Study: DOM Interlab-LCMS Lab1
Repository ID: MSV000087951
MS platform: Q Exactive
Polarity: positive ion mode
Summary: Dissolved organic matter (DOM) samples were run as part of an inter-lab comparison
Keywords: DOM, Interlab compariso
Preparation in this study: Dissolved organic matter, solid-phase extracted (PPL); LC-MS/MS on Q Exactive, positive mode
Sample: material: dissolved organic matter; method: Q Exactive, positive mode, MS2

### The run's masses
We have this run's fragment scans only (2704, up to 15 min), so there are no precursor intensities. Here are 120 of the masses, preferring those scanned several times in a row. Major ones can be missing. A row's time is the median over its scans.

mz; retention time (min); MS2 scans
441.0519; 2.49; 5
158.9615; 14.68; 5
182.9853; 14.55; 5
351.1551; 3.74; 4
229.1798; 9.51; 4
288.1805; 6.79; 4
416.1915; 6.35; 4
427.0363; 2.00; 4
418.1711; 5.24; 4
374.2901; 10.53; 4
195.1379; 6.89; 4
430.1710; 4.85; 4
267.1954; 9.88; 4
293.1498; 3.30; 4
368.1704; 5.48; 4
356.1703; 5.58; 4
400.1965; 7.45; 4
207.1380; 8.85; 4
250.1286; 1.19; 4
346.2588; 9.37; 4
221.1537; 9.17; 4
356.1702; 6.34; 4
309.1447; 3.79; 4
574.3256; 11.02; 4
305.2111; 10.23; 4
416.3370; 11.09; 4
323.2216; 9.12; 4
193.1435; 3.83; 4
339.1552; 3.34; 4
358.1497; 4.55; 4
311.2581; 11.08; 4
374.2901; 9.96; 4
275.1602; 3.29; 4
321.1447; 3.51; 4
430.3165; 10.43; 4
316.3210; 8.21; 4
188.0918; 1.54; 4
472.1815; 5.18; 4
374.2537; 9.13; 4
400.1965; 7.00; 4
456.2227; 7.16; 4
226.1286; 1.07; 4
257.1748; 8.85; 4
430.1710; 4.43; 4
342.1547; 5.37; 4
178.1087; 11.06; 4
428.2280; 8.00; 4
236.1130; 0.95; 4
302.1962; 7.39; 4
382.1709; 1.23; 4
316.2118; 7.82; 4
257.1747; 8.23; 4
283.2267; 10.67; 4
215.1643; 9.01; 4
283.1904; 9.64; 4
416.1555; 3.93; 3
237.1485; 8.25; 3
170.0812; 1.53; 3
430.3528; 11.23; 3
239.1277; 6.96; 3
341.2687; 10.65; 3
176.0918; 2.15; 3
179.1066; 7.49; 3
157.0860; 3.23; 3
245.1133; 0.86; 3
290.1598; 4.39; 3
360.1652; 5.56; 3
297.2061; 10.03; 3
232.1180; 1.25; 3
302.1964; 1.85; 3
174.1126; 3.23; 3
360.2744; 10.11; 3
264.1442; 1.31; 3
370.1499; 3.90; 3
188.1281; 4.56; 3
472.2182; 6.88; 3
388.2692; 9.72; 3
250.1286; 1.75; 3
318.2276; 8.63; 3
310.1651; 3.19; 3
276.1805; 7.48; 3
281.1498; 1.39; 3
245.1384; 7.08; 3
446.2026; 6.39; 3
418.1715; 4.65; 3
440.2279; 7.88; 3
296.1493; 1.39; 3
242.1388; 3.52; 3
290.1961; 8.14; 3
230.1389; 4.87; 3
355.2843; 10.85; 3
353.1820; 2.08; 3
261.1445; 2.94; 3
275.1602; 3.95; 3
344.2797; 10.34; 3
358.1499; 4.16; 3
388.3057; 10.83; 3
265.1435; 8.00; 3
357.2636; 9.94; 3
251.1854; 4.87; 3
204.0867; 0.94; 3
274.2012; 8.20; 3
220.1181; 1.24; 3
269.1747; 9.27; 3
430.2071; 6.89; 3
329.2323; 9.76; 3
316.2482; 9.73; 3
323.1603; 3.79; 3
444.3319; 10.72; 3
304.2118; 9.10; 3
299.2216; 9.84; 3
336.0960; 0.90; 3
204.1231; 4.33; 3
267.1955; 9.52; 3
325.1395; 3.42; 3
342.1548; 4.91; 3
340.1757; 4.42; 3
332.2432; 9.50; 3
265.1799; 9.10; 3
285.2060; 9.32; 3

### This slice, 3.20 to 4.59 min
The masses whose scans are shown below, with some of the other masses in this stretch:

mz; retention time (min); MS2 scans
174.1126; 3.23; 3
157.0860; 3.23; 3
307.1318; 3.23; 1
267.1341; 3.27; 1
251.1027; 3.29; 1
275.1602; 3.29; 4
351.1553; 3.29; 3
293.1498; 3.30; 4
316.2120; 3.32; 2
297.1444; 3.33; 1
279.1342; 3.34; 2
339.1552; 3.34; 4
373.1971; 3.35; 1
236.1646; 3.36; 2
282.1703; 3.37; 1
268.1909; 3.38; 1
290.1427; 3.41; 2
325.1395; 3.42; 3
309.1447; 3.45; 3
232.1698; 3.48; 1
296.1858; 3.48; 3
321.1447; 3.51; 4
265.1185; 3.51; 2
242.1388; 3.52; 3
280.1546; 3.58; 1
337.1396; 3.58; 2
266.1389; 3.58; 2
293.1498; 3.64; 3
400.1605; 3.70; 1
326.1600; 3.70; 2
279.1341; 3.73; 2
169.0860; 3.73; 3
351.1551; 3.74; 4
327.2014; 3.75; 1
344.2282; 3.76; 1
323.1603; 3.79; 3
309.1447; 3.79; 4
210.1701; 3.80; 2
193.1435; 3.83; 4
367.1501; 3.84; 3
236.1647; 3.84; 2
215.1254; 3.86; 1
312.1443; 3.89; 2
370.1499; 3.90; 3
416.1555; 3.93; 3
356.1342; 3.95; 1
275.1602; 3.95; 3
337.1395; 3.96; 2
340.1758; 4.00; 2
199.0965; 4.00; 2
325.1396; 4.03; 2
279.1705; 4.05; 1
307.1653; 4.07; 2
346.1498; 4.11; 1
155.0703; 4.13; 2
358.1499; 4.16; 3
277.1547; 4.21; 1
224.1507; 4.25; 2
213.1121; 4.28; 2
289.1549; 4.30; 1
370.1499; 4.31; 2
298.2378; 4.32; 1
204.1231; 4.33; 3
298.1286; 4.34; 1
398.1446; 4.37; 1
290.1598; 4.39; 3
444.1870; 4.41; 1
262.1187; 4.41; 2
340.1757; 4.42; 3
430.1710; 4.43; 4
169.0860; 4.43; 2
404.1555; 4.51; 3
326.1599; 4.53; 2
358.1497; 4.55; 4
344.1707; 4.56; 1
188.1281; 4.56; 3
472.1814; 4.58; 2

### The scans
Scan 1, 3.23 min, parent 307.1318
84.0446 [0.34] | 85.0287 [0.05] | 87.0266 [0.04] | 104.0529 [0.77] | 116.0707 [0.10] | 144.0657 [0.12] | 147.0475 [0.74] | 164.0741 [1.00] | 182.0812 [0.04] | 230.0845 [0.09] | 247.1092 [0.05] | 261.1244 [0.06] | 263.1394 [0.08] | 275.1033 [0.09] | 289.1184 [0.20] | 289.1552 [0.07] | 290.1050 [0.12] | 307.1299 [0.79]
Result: Neutral losses: NH3 to 290.1050, C8H13NO5 to 104.0529. Tentative formulas, best first: C12H23N2O5S+ 0.80. Top candidate: [M+H]+ of C12H22N2O5S. Under C12H23N2O5S+: fragments: 290.1050 C12H20NO5S+, 230.0845 C10H16NO3S+, 164.0741 C6H14NO2S+, 147.0475 C6H11O2S+, 144.0657 C6H10NO3+, 116.0707 C5H10NO2+, 104.0529 C4H10NS+, 87.0266 C4H7S+, 85.0287 C4H5O2+, 84.0446 C4H6NO+.

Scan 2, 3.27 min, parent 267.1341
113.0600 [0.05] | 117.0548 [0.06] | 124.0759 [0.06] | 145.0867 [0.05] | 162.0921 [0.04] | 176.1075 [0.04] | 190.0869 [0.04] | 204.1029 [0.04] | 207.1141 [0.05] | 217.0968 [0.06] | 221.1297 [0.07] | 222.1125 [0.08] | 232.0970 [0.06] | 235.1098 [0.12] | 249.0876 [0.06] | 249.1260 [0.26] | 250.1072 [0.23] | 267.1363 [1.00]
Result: Neutral losses: NH3 to 250.1072, H2O + NH3 to 232.0970, CH3NO to 222.1125, CH2O2 to 221.1297. Fragments with one fitting formula: 124.0759 C7H10NO+, 117.0548 C5H9O3+, 113.0600 C6H9O2+.

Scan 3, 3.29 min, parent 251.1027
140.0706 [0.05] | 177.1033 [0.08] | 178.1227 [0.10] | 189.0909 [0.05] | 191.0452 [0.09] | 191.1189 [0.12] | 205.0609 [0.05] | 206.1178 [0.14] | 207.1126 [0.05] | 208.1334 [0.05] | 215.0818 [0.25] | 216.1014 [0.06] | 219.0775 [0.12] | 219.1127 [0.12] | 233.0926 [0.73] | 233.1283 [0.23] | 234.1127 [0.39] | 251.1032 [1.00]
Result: C12H15N2O4+; most likely C12H14N2O4 as [M+H]+. No structure assigned. (p = 0.79).
Fragment ions:
  251.1032: C12H15N2O4+ (precursor)
  233.0926: C12H13N2O3+
  219.0775: C11H11N2O3+
  215.0818: C12H11N2O2+
  207.1126: C11H15N2O2+
  205.0609: C10H9N2O3+
  191.0452: C9H7N2O3+
  177.1033: C10H13N2O+
  140.0706: C7H10NO2+

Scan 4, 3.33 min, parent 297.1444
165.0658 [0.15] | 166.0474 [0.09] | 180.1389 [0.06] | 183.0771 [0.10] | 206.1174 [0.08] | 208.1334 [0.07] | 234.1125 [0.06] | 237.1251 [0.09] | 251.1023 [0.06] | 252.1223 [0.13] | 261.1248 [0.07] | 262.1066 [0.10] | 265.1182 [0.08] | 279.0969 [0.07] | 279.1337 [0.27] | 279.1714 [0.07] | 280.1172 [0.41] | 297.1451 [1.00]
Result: Composition C14H21N2O5+; not identified further. (p = 0.99).
Fragment ions:
  297.1451: C14H21N2O5+ (precursor)
  280.1172: C14H18NO5+
  279.1337: C14H19N2O4+
  265.1182: C13H17N2O4+
  252.1223: C13H18NO4+
  251.1023: C12H15N2O4+
  234.1125: C13H16NO3+
  208.1334: C12H18NO2+
  206.1174: C12H16NO2+
  183.0771: C8H11N2O3+
  180.1389: C11H18NO+
  165.0658: C8H9N2O2+

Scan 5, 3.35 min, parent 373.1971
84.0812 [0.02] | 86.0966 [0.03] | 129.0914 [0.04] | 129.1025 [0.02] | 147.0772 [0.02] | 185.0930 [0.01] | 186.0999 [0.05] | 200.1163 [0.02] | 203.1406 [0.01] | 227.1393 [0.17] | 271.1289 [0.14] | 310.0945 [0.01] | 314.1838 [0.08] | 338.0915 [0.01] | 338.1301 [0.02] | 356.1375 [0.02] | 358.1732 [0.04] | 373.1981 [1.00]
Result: Best formula C17H28N2O7 as [M+H]+; not identified further.
Fragment ions:
  373.1981: C17H29N2O7+ (precursor)
  358.1732: C16H26N2O7+•
  314.1838: C15H26N2O5+•
  271.1289: C12H19N2O5+
  227.1393: C11H19N2O3+
  185.0930: C8H13N2O3+
  147.0772: C5H11N2O3+
  129.1025: C6H13N2O+
  129.0914: C7H13O2+
  86.0966: C5H12N+
  84.0812: C5H10N+

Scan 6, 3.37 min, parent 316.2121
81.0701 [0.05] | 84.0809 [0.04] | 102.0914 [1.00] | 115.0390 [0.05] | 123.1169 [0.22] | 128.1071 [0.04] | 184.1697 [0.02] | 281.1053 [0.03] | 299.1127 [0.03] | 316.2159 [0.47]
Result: C16H30NO5+; most likely C16H29NO5 as [M+H]+. No structure assigned. (p = 0.90). Class: Fatty Acyls.
Fragment ions:
  316.2159: C16H30NO5+ (precursor)
  123.1169: C9H15+
  115.0390: C5H7O3+
  102.0914: C5H12NO+
  84.0809: C5H10N+
  81.0701: C6H9+
Chance of each structure for C16H29NO5 [M+H]+:
  COC(=O)CCC(=O)OCCN1C(C)(C)CC(O)CC1(C)C 0.11
  CC1(C)CC(OC(=O)CCCC(=O)O)CC(C)(C)N1CCO (in silico) 0.03
  COC(=O)CCC(=O)OC1CC(C)(C)N(CCO)C(C)(C)C1 (in silico) 0.03
  something else 0.83

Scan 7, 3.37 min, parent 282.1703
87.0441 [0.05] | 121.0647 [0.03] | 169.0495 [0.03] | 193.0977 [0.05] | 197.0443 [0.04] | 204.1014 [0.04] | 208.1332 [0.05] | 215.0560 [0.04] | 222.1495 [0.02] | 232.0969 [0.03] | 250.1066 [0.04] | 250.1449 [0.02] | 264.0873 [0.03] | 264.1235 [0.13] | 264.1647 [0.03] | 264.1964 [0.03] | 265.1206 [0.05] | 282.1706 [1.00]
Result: C15H24NO4+; most likely C15H23NO4 as [M+H]+. No structure assigned.

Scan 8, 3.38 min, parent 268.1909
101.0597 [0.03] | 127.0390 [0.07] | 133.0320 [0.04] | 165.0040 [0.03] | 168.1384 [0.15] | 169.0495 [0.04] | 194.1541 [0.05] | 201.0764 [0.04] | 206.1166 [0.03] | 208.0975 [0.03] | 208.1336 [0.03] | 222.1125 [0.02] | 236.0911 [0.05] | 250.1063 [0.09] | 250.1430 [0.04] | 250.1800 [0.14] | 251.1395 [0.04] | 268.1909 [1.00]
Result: Composition C15H26NO3+; not identified further.

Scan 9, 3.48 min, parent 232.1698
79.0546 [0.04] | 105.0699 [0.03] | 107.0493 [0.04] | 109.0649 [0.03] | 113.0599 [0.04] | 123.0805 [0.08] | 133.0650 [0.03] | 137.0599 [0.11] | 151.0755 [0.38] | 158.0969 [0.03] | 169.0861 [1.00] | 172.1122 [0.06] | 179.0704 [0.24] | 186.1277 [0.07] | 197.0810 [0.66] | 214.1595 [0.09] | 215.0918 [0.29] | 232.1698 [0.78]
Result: Ion formula probably C15H22NO+. Much of the strong signal is not assigned to this ion.

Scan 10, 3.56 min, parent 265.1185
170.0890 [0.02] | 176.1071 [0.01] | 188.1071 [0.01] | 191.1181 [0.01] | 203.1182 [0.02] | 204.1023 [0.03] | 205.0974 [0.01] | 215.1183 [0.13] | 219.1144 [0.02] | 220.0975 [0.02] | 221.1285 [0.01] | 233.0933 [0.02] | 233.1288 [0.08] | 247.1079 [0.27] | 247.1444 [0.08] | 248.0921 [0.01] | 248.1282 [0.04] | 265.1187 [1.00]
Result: Composition C13H17N2O4+; not identified further.

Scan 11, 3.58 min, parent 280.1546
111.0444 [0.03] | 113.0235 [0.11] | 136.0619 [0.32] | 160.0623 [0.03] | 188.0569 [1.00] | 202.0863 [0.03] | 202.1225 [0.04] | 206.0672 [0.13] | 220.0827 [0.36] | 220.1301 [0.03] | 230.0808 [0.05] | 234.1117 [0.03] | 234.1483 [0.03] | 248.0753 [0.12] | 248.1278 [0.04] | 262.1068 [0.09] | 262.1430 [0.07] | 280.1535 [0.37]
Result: Composition C15H22NO4+; not identified further. A better scan would help confirm this.

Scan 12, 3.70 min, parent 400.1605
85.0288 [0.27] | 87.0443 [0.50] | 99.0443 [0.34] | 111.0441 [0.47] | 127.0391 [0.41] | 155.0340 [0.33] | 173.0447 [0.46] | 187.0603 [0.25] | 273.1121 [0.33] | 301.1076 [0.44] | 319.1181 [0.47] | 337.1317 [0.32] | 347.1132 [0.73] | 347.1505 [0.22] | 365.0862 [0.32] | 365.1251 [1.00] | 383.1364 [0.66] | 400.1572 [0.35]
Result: C18H26NO9+; most likely C18H22O9 as [M+NH4]+. No structure assigned. (p = 0.97).
Fragment ions:
  400.1572: C18H26NO9+ (precursor)
  347.1132: C18H19O7+
  319.1181: C17H19O6+
  301.1076: C17H17O5+
  273.1121: C16H17O4+
  187.0603: C8H11O5+
  173.0447: C7H9O5+
  155.0340: C7H7O4+
  127.0391: C6H7O3+
  111.0441: C6H7O2+
  99.0443: C5H7O2+
  87.0443: C4H7O2+
  85.0288: C4H5O2+

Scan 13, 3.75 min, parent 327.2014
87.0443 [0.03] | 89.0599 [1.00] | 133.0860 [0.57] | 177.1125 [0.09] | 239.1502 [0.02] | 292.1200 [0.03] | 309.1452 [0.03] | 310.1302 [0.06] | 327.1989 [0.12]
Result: [M+H]+ of C14H30O8; a weak lead is heptaethylene glycol, OCCOCCOCCOCCOCCOCCOCCO or something close to it. (p = 0.68).
Fragment ions:
  327.1989: C14H31O8+ (precursor)
  177.1125: C8H17O4+
  133.0860: C6H13O3+
  89.0599: C4H9O2+
Chance of each structure for C14H30O8 [M+H]+:
  heptaethylene glycol, OCCOCCOCCOCCOCCOCCOCCO 0.14
  something else 0.86

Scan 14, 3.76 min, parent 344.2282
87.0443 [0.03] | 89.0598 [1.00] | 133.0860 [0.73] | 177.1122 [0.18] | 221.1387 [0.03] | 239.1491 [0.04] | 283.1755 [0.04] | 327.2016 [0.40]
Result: Appears at about the same time as scan 13, and together they fit one molecule, C14H30O8, as [M+H]+ there and [M+NH4]+ here. Best structure, with high confidence: heptaethylene glycol, OCCOCCOCCOCCOCCOCCOCCO (C14H30O8, [M+NH4]+). (p = 0.96). Class: Organooxygen compounds.
Fragment ions:
  327.2016: C14H31O8+
  177.1122: C8H17O4+ (*CCOCCOCCOCCO)
  133.0860: C6H13O3+ (*CCOCCOCCO)
  89.0598: C4H9O2+ (*CCOCCO)
Chance of each structure for C14H30O8 [M+NH4]+:
  heptaethylene glycol, OCCOCCOCCOCCOCCOCCOCCO 0.96
  something else 0.04

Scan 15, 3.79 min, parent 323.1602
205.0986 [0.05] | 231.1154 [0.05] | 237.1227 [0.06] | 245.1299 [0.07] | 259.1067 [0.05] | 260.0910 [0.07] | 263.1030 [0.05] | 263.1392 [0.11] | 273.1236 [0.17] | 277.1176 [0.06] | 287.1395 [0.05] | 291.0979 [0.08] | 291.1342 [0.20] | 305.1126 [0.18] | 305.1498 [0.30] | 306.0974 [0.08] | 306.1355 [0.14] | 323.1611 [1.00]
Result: Ion formula probably C16H23N2O5+. (p = 0.81).
Fragment ions:
  323.1611: C16H23N2O5+ (precursor)
  305.1498: C16H21N2O4+
  291.1342: C15H19N2O4+
  287.1395: C16H19N2O3+
  277.1176: C14H17N2O4+
  273.1236: C15H17N2O3+
  263.1392: C14H19N2O3+
  263.1030: C13H15N2O4+
  260.0910: C14H14NO4+
  237.1227: C12H17N2O3+

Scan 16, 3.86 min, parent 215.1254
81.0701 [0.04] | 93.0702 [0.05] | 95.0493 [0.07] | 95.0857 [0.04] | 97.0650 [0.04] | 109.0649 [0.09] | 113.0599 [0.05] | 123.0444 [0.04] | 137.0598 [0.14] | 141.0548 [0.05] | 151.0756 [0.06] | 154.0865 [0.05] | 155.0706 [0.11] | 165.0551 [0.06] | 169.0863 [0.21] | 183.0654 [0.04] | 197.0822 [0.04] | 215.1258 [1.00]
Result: Composition C9H20NaO4+; not identified further. Another ion of the same compound would help confirm this.

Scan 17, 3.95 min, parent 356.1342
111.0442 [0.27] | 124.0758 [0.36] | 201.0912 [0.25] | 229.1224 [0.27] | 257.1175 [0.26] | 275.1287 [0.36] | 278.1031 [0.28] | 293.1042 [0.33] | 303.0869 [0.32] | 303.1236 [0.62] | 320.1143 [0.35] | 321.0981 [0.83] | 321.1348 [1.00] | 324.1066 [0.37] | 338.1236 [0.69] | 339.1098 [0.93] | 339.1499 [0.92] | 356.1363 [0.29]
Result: Ion formula probably C16H22NO8+. (p = 0.75).
Fragment ions:
  356.1363: C16H22NO8+ (precursor)
  338.1236: C16H20NO7+
  321.0981: C16H17O7+
  303.0869: C16H15O6+
  278.1031: C14H16NO5+
  229.1224: C15H17O2+
  201.0912: C13H13O2+
  124.0758: C7H10NO+
  111.0442: C6H7O2+

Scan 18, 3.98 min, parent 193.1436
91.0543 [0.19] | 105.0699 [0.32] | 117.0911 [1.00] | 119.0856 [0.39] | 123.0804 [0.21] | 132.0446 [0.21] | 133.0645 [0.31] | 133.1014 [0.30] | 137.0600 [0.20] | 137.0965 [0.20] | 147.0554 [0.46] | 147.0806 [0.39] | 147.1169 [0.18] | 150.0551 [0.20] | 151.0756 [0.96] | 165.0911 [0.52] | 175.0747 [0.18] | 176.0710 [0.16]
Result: C9H21O4+; most likely C9H20O4 as [M+H]+. No structure assigned.

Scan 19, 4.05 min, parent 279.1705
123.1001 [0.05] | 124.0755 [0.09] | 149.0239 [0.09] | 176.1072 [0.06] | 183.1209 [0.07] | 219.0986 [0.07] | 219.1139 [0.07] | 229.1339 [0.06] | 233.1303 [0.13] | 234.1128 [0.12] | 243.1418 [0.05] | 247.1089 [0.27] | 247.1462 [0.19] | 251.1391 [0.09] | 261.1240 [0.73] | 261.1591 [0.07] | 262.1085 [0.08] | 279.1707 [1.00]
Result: Ion formula probably C15H23N2O3+. This spectrum alone may not be enough to confirm it.

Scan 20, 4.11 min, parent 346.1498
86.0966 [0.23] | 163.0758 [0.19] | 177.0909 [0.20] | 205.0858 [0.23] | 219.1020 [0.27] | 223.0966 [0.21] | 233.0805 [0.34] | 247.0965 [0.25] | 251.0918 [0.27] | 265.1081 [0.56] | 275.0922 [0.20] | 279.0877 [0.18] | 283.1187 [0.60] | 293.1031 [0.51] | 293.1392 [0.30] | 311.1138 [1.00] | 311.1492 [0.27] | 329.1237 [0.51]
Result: Composition C15H24NO8+; not identified further. (p = 1.00).
Fragment ions:
  329.1237: C15H21O8+
  293.1031: C15H17O6+
  283.1187: C14H19O6+
  275.0922: C15H15O5+
  265.1081: C14H17O5+
  251.0918: C13H15O5+
  247.0965: C14H15O4+
  233.0805: C13H13O4+
  223.0966: C12H15O4+
  219.1020: C13H15O3+
  205.0858: C12H13O3+
  177.0909: C11H13O2+
  163.0758: C10H11O2+

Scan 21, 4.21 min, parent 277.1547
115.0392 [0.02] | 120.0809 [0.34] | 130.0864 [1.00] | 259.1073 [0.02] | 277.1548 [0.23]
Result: C15H21N2O3+; most likely C15H20N2O3 as [M+H]+. No structure assigned. (p = 0.87). Class: Carboxylic acids and derivatives.
Fragment ions:
  277.1548: C15H21N2O3+ (precursor)
  130.0864: C6H12NO2+
  120.0809: C8H10N+

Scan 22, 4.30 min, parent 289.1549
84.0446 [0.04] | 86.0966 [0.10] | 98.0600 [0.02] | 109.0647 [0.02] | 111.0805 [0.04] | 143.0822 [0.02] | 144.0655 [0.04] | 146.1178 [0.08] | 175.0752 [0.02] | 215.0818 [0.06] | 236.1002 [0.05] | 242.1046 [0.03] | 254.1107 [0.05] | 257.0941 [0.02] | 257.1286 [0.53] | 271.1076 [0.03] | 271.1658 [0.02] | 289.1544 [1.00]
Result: C16H21N2O3+; most likely C16H20N2O3 as [M+H]+. No structure assigned. (p = 0.73).
Fragment ions:
  289.1544: C16H21N2O3+ (precursor)
  257.1286: C15H17N2O2+
  215.0818: C12H11N2O2+
  175.0752: C11H11O2+
  146.1178: C7H16NO2+
  144.0655: C6H10NO3+
  111.0805: C7H11O+
  86.0966: C5H12N+
  84.0446: C4H6NO+

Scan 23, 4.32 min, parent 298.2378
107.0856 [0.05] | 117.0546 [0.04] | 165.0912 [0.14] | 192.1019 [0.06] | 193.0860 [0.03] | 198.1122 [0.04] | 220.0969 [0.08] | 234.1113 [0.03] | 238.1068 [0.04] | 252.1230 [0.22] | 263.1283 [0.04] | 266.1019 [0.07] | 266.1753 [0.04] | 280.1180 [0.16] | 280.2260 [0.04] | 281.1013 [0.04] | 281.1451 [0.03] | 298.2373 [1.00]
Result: Ion formula probably C17H32NO3+.

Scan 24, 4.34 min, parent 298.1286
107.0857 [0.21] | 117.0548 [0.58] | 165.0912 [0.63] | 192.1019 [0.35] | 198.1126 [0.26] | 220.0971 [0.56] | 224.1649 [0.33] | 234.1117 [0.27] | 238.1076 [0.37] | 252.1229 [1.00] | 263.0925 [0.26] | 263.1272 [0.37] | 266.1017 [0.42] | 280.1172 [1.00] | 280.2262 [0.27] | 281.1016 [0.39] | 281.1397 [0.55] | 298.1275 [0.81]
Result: C14H20NO6+; most likely C14H19NO6 as [M+H]+. No structure assigned. (p = 0.86).
Fragment ions:
  298.1275: C14H20NO6+ (precursor)
  281.1016: C14H17O6+
  266.1017: C13H16NO5+
  263.0925: C14H15O5+
  252.1229: C13H18NO4+
  238.1076: C12H16NO4+
  234.1117: C13H16NO3+
  220.0971: C12H14NO3+
  198.1126: C10H16NO3+
  192.1019: C11H14NO2+
  165.0912: C10H13O2+
  117.0548: C5H9O3+
  107.0857: C8H11+

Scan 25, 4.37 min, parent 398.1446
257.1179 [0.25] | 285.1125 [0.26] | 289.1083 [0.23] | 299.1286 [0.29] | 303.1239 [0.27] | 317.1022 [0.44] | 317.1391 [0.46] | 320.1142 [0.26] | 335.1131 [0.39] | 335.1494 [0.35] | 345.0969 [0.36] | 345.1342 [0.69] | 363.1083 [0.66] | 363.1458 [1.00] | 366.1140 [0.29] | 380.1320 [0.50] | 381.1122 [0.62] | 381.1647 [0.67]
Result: Composition C18H24NO9+; not identified further.

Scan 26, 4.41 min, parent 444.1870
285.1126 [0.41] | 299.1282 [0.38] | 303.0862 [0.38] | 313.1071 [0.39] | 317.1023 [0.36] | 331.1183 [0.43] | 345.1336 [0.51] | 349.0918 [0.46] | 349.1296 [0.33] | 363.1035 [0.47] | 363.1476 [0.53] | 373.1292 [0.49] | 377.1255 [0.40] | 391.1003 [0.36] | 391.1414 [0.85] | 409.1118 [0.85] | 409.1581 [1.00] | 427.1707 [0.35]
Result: C20H30NO10+; most likely C20H26O10 as [M+NH4]+. No structure assigned.

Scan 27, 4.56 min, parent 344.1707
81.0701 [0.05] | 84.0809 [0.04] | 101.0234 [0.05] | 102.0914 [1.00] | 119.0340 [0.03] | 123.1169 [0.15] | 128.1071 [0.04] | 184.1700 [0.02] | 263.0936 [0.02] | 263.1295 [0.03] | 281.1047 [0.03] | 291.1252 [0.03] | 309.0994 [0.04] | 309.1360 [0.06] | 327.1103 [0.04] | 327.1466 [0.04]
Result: Ion formula probably C16H26NO7+. (p = 0.56).
Fragment ions:
  123.1169: C9H15+
  101.0234: C4H5O3+
  81.0701: C6H9+

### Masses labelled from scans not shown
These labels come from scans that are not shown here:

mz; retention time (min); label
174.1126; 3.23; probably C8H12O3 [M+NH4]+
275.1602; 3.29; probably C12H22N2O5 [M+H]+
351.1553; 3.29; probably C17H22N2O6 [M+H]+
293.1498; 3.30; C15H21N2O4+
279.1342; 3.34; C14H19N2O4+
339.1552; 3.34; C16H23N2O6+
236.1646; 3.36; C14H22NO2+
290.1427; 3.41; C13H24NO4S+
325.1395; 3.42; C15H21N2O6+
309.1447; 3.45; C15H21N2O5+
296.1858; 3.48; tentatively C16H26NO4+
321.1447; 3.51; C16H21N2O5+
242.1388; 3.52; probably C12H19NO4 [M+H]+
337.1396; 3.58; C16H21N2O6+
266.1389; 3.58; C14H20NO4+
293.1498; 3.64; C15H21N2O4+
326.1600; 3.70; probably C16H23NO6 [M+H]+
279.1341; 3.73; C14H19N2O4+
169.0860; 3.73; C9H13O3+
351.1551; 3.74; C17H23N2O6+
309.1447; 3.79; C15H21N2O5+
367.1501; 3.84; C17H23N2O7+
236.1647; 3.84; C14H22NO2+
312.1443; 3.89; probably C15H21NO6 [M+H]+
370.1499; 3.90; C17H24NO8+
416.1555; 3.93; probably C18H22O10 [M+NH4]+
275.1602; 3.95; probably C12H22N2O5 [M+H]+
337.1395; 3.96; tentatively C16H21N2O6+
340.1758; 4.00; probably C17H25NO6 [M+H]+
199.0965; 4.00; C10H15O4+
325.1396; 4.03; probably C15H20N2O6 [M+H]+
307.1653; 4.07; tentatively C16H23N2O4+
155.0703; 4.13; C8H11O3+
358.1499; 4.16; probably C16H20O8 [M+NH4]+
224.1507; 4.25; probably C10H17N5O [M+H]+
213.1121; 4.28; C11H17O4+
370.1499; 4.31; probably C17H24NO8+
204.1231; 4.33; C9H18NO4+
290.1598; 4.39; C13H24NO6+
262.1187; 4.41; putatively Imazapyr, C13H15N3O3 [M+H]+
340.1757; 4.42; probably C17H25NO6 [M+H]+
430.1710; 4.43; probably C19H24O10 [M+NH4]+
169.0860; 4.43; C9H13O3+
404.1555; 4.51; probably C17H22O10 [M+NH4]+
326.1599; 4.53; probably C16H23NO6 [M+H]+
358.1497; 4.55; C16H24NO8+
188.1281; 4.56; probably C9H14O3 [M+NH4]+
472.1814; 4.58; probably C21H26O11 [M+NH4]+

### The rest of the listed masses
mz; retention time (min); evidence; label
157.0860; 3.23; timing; probably [M+H]+ of the molecule that gives 174.1126 (C8H12O3)
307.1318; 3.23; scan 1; not assigned
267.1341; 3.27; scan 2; not assigned
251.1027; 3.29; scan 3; probably C12H14N2O4 [M+H]+
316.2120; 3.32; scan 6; probably C16H29NO5 [M+H]+
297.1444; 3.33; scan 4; C14H21N2O5+
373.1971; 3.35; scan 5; probably C17H28N2O7 [M+H]+
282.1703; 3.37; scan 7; probably C15H23NO4 [M+H]+
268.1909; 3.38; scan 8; probably C15H26NO3+
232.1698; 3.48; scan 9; tentatively C15H22NO+ (the spectrum may be mixed)
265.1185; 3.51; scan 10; probably C13H17N2O4+
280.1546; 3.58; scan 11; probably C15H22NO4+
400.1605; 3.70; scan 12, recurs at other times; probably C18H22O9 [M+NH4]+ (perhaps background, or a peak's tail)
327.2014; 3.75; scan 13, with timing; probably [M+H]+ of the molecule that gives 344.2282 (heptaethylene glycol), usually a lab contaminant
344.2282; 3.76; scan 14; heptaethylene glycol, C14H30O8 [M+NH4]+, usually a lab contaminant
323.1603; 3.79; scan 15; tentatively C16H23N2O5+
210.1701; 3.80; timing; probably [M+NH4]+ of the molecule that gives 193.1435 (C9H20O4)
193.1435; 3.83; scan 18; probably C9H20O4 [M+H]+
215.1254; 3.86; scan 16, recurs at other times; probably C9H20NaO4+ (perhaps background, or a peak's tail)
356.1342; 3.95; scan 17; tentatively C16H22NO8+
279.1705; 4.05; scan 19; tentatively C15H23N2O3+
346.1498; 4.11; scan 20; C15H24NO8+
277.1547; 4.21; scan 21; probably C15H20N2O3 [M+H]+
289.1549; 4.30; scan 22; probably C16H20N2O3 [M+H]+
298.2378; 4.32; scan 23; tentatively C17H32NO3+
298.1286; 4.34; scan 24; probably C14H19NO6 [M+H]+
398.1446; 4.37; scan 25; probably C18H24NO9+
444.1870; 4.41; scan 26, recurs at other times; probably C20H26O10 [M+NH4]+ (perhaps background, or a peak's tail)
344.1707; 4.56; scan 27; tentatively C16H26NO7+

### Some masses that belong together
- At 3.23 min, 2 masses probably come from one molecule, C8H12O3: 174.1126 [M+NH4]+ and 157.0860 [M+H]+.
- At 3.76 min, 2 masses probably come from one molecule, heptaethylene glycol (C14H30O8), usually a lab contaminant: 344.2282 [M+NH4]+ and 327.2014 [M+H]+.
- At 3.83 min, 2 masses probably come from one molecule, C9H20O4: 193.1435 [M+H]+ and 210.1701 [M+NH4]+.